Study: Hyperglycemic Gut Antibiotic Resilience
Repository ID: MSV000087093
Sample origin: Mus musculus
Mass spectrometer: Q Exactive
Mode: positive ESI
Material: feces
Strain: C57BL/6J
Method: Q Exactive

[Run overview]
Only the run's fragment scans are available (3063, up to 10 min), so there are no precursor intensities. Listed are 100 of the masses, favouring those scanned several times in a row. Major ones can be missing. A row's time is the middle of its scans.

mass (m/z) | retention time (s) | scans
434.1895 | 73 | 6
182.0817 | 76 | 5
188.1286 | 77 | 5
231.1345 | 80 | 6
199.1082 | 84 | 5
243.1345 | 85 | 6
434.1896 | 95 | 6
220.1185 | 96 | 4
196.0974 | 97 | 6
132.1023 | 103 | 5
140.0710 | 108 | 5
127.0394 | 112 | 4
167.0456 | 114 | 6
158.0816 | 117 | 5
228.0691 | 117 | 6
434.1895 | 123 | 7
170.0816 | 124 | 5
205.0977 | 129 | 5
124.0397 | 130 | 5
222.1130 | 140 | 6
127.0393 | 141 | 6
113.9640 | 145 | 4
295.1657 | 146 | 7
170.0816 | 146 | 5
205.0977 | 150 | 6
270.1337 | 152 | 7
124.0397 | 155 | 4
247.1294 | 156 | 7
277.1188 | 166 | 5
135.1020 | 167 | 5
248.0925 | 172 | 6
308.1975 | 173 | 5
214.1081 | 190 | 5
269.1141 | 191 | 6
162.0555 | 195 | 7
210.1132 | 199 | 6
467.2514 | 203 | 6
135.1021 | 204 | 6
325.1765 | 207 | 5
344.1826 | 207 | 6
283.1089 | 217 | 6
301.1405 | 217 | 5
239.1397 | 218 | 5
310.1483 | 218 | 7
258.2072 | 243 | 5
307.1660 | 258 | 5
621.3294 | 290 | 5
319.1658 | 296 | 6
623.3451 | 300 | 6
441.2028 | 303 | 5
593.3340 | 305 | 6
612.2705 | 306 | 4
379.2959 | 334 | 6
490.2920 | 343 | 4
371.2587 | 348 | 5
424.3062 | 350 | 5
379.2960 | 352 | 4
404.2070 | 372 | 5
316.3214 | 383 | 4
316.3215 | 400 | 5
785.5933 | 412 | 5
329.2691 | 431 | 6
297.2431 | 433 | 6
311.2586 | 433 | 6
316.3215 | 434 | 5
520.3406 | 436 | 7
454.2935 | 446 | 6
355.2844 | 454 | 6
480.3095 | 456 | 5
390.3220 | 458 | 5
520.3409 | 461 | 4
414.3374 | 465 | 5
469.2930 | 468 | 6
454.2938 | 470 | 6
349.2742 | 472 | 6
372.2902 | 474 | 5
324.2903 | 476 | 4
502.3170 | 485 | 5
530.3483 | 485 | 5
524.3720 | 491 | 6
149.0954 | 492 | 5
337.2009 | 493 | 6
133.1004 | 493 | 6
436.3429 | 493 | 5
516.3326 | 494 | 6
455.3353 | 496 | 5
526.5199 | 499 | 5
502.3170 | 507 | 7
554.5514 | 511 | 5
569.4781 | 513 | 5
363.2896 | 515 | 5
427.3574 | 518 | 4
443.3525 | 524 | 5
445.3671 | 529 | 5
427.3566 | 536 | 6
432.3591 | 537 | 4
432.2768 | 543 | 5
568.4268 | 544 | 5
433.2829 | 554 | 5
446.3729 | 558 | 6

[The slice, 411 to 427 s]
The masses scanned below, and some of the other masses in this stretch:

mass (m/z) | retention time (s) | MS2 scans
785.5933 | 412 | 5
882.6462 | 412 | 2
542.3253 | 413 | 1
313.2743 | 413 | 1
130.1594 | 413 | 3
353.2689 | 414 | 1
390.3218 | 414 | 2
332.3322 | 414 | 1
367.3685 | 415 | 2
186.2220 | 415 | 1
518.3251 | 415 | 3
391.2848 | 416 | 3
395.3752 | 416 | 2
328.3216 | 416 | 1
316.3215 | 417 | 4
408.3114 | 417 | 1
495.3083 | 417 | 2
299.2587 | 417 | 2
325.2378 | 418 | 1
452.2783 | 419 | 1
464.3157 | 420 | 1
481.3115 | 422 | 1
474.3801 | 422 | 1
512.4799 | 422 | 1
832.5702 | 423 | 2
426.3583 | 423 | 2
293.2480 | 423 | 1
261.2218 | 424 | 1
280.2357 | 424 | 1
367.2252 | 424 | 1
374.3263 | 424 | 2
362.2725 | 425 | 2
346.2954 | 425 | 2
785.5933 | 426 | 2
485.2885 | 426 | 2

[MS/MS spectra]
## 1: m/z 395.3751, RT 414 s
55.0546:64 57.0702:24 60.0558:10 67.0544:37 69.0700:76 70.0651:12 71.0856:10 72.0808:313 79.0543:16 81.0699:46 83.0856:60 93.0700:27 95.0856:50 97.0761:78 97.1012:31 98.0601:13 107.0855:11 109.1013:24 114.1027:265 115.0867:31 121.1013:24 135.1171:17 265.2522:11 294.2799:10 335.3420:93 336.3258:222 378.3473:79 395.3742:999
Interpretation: C23H47N4O+; most likely C23H46N4O as [M+H]+. No structure assigned. Estimated probability 0.98. Likely class: Fatty Acyls.

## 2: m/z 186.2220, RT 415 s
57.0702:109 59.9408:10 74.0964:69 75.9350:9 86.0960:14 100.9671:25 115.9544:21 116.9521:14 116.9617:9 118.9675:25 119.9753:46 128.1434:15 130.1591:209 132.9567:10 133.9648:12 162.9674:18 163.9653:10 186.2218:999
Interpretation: Ion formula C12H28N+; adduct and structure open. Estimated probability 1.00. Likely class: Organonitrogen compounds.

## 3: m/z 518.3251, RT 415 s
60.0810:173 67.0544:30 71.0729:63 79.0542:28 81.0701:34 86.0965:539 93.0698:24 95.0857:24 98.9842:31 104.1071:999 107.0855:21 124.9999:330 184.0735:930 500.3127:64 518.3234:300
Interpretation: Peaks explained: 500.3127 C26H47NO6P+, 184.0735 C5H15NO4P+, 124.9999 C2H6O4P+, 104.1071 C5H14NO+, 86.0965 C5H12N+, 60.0810 C3H10N+. Level 3: LPC 18:3 | C26H48NO7P | [M+H]+.

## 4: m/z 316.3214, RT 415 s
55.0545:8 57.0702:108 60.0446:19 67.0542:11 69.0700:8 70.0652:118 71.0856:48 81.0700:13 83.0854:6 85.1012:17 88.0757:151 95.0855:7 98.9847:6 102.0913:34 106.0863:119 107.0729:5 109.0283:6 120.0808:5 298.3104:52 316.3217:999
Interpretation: Peaks explained: 298.3104 C19H40NO+, 71.0856 C5H11+, 57.0702 C4H9+. Ion formula C19H42NO2+; adduct and structure open. Estimated probability 1.00.

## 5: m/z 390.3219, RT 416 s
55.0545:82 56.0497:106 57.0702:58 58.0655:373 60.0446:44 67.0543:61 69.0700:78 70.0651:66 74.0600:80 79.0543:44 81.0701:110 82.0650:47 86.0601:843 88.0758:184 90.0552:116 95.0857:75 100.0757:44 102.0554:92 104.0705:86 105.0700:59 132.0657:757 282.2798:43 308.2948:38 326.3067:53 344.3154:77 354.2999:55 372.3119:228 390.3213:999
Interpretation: C21H44NO5+; most likely C21H43NO5 as [M+H]+. No structure assigned. Estimated probability 0.96.

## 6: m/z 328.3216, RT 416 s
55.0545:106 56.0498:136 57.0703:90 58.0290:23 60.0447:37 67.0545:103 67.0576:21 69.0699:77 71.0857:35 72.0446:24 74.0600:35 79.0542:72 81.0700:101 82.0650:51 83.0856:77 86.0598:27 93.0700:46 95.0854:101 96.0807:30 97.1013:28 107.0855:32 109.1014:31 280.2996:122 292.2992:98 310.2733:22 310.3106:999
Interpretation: Fragments: 310.3106 C20H40NO+, 280.2996 C19H38N+, 81.0700 C6H9+, 67.0545 C5H7+, 56.0498 C3H6N+, 55.0545 C4H7+. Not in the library, but it fragments like SPB 17:1;O2 offset by +42.0470 = +C3H6. 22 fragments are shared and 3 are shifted. Likely C20H41NO2, observed as [M+H]+. Likely change: C3H6 more (longer chain). Treat the relationship as a lead only.

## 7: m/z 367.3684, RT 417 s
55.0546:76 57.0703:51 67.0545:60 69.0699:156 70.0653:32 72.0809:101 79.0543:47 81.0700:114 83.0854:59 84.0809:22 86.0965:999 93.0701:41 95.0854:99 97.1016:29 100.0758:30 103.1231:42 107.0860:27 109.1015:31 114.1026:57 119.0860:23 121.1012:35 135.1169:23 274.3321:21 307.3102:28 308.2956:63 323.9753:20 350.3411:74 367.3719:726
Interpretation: Fragment formulas: 86.0965 C5H12N+, 69.0699 C5H9+. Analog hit: FA 18:1 amide of putrescine | [M+H]+ | delta +14.0157 | +CH2. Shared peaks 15, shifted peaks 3. Likely C23H46N2O, observed as [M+H]+. Suggests one more CH2 (methylated form or homolog). The scaffold is a hypothesis.

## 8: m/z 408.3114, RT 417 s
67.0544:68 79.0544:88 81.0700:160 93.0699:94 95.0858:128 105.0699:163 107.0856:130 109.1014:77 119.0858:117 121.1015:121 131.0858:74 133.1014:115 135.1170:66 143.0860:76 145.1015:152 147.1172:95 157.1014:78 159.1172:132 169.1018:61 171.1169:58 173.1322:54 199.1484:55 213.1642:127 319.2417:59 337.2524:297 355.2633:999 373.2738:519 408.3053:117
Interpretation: Peaks explained: 373.2738 C24H37O3+, 355.2633 C24H35O2+, 337.2524 C24H33O+, 145.1015 C11H13+, 105.0699 C8H9+, 81.0700 C6H9+. Ion formula C24H42NO4+; adduct and structure open. Estimated probability 1.00. Likely class: Steroids and steroid derivatives.
Chance of each structure for C24H38O4 [M+NH4]+: Apocholic acid, CC(CCC(=O)O)C1CCC2=C3CCC4CC(O)CCC4(C)C3CC(O)C21C, p=37% | 7alpha-hydroxy-3-oxo-5beta-cholan-24-oate, CC(CCC(=O)O)C1CCC2C3C(O)CC4CC(=O)CCC4(C)C3CCC12C, p=7% | something else, p=56%

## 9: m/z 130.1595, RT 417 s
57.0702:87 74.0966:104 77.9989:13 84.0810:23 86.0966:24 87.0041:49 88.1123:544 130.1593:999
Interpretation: Fragments: 88.1123 C5H14N+, 86.0966 C5H12N+, 74.0966 C4H12N+, 57.0702 C4H9+. Ion formula C8H20N+; adduct and structure open. Estimated probability 1.00. Likely class: Organonitrogen compounds. May be an in-source fragment.

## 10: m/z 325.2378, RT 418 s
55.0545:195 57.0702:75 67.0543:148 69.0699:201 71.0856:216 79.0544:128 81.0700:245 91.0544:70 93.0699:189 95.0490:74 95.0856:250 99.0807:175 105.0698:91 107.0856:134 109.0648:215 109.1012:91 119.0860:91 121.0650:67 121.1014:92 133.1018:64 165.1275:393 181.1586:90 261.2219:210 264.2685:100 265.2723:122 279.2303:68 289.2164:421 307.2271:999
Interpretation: Fragment formulas: 307.2271 C19H31O3+, 289.2164 C19H29O2+, 165.1275 C11H17O+. C19H33O4+; most likely C19H32O4 as [M+H]+. No structure assigned. Estimated probability 0.92.

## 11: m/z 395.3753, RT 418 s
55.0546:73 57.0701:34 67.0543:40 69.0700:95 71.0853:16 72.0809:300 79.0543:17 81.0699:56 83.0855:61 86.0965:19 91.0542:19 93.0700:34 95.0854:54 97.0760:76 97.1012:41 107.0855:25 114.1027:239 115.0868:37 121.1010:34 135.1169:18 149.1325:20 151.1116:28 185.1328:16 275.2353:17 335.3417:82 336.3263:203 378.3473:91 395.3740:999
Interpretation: Fragment formulas: 378.3473 C23H44N3O+, 336.3263 C22H42NO+, 335.3417 C22H43N2+, 114.1027 C5H12N3+, 72.0809 C4H10N+, 69.0700 C5H9+. C23H47N4O+; most likely C23H46N4O as [M+H]+. No structure assigned. Estimated probability 0.97. Likely class: Fatty Acyls.

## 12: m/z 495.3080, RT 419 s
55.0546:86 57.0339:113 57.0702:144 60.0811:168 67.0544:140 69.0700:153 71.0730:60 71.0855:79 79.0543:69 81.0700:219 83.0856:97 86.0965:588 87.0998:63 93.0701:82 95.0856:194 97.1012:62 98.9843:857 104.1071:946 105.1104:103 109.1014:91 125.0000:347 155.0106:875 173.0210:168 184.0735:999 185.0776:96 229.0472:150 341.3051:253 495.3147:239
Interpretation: Small ions: 104.1071 C5H14NO+, 95.0856 C7H11+, 86.0965 C5H12N+, 81.0700 C6H9+, 60.0811 C3H10N+.

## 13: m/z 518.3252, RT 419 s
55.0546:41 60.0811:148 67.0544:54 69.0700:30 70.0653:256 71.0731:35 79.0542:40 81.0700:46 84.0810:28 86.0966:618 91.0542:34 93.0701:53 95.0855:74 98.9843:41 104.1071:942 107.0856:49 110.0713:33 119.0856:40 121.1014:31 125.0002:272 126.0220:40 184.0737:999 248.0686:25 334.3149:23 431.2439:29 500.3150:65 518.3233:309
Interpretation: Assigned product ions: 184.0737 C5H15NO4P+, 125.0002 C2H6O4P+, 104.1071 C5H14NO+, 86.0966 C5H12N+, 70.0653 C4H8N+, 60.0811 C3H10N+. Lipid: LPC 18:3 (C26H48NO7P, [M+H]+). Double-bond position and branching are not determined.

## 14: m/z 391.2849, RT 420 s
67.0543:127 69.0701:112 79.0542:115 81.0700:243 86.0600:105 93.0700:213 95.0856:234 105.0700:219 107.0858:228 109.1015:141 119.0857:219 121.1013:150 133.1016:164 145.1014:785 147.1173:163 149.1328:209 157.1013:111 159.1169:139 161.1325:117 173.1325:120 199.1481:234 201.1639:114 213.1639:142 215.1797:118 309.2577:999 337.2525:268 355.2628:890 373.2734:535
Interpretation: Losses: H4O2 (two waters) to 355.2628. Putatively 12-Ketolithocholic acid (C24H38O4, [M+H]+): CC(CCC(=O)O)C1CCC2C3CCC4CC(O)CCC4(C)C3CC(=O)C12C. (Lipids and lipid-like molecules / Steroids and steroid derivatives)

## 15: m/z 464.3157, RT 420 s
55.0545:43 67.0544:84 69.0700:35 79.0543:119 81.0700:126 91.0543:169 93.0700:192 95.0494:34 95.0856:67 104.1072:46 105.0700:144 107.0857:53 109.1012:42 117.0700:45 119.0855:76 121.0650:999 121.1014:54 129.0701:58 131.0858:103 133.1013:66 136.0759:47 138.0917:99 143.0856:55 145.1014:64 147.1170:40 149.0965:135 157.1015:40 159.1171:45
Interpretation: Ion formula C30H42NO3+; adduct and structure open. Estimated probability 0.99.

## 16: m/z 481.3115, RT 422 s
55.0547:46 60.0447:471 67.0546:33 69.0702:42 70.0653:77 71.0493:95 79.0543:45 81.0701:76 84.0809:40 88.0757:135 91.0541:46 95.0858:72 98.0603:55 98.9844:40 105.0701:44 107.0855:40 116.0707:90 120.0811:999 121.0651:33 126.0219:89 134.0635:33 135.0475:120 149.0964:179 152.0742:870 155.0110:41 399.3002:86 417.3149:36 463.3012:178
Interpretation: Losses from the precursor: H2O to 463.3012. Small ions: 149.0964 C10H13O+, 120.0811 C8H10N+, 88.0757 C4H10NO+, 71.0493 C4H7O+, 60.0447 C2H6NO+. Tentative formulas, best first: C26H45N2O4S+ 0.15.

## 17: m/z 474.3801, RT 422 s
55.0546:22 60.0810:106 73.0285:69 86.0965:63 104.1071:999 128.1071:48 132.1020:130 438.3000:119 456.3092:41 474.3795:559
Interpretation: Fragment formulas: 132.1020 C6H14NO2+, 104.1071 C5H14NO+. Ion formula probably C26H52NO6+. Estimated probability 0.89.

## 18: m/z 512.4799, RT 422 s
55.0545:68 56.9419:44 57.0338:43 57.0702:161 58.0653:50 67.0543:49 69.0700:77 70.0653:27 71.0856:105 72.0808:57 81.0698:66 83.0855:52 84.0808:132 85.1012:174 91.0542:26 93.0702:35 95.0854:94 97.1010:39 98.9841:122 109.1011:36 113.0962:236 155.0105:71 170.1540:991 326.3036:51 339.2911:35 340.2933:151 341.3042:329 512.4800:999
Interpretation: Small ions: 113.0962 C7H13O+, 85.1012 C6H13+, 84.0808 C5H10N+, 71.0856 C5H11+, 57.0702 C4H9+. Tentative formulas, best first: C30H62N3O3+ 0.22.

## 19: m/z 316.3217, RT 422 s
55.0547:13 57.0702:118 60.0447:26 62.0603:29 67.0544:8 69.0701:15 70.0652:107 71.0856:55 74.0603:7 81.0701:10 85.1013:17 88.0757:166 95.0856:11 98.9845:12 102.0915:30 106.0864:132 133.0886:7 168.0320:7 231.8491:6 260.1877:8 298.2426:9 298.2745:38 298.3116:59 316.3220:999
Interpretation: Fragments: 298.3116 C19H40NO+, 71.0856 C5H11+, 57.0702 C4H9+. Ion formula C19H42NO2+; adduct and structure open. Estimated probability 1.00.

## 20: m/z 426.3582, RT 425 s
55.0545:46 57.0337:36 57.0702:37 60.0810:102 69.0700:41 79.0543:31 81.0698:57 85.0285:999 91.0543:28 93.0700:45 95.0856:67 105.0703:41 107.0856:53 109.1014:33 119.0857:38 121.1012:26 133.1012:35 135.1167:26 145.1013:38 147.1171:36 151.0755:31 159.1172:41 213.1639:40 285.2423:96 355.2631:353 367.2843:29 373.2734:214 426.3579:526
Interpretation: Fragment formulas: 285.2423 C17H33O3+, 95.0856 C7H11+, 85.0285 C4H5O2+, 60.0810 C3H10N+. Fragments are those of a acylcarnitine. Mass fits CAR 18:1, C25H47NO4, as [M+H]+.

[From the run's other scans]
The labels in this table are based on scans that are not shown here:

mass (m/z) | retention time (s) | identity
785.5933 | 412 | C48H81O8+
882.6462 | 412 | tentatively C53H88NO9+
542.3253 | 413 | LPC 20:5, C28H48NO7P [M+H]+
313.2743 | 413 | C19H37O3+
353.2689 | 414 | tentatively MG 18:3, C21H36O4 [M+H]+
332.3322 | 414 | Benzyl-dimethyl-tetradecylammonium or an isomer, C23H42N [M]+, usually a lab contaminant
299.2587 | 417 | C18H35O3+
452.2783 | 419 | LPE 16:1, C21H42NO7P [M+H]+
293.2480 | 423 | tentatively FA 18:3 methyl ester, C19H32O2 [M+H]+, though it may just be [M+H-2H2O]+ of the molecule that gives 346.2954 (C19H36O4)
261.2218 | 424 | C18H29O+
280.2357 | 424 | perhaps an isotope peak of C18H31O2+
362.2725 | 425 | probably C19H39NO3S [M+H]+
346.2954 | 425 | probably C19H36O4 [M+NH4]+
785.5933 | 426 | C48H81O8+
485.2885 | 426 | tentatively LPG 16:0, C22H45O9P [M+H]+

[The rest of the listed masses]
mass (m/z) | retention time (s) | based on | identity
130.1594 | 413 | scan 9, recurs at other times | C8H20N+ (perhaps background, or a peak's tail)
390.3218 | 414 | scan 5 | probably C21H43NO5 [M+H]+
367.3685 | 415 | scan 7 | probably C23H46N2O [M+H]+
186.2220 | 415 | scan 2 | C12H28N+
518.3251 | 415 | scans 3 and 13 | LPC 18:3, C26H48NO7P [M+H]+
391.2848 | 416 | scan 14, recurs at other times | putatively 12-Ketolithocholic acid, C24H38O4 [M+H]+ (perhaps background, or a peak's tail)
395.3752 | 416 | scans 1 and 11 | probably C23H46N4O [M+H]+
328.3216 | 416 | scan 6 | probably C20H41NO2 [M+H]+
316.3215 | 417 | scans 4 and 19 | C19H42NO2+
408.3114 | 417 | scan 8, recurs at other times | C24H42NO4+ (perhaps background, or a peak's tail)
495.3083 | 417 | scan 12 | no label
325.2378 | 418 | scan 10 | probably C19H32O4 [M+H]+
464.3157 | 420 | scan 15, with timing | C30H42NO3+, though it may just be [M+K]+ of the molecule that gives 426.3583 (CAR 18:1)
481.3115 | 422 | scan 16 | no label
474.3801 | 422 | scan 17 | tentatively C26H52NO6+
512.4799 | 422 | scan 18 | no label
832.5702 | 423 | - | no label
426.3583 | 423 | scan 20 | CAR 18:1, C25H47NO4 [M+H]+
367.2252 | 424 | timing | probably [M+K]+ of the molecule that gives 346.2954 (C19H36O4)
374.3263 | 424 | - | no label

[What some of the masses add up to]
- At 425 s, 2 masses probably come from one molecule, C19H36O4: 346.2954 [M+NH4]+ and 367.2252 [M+K]+.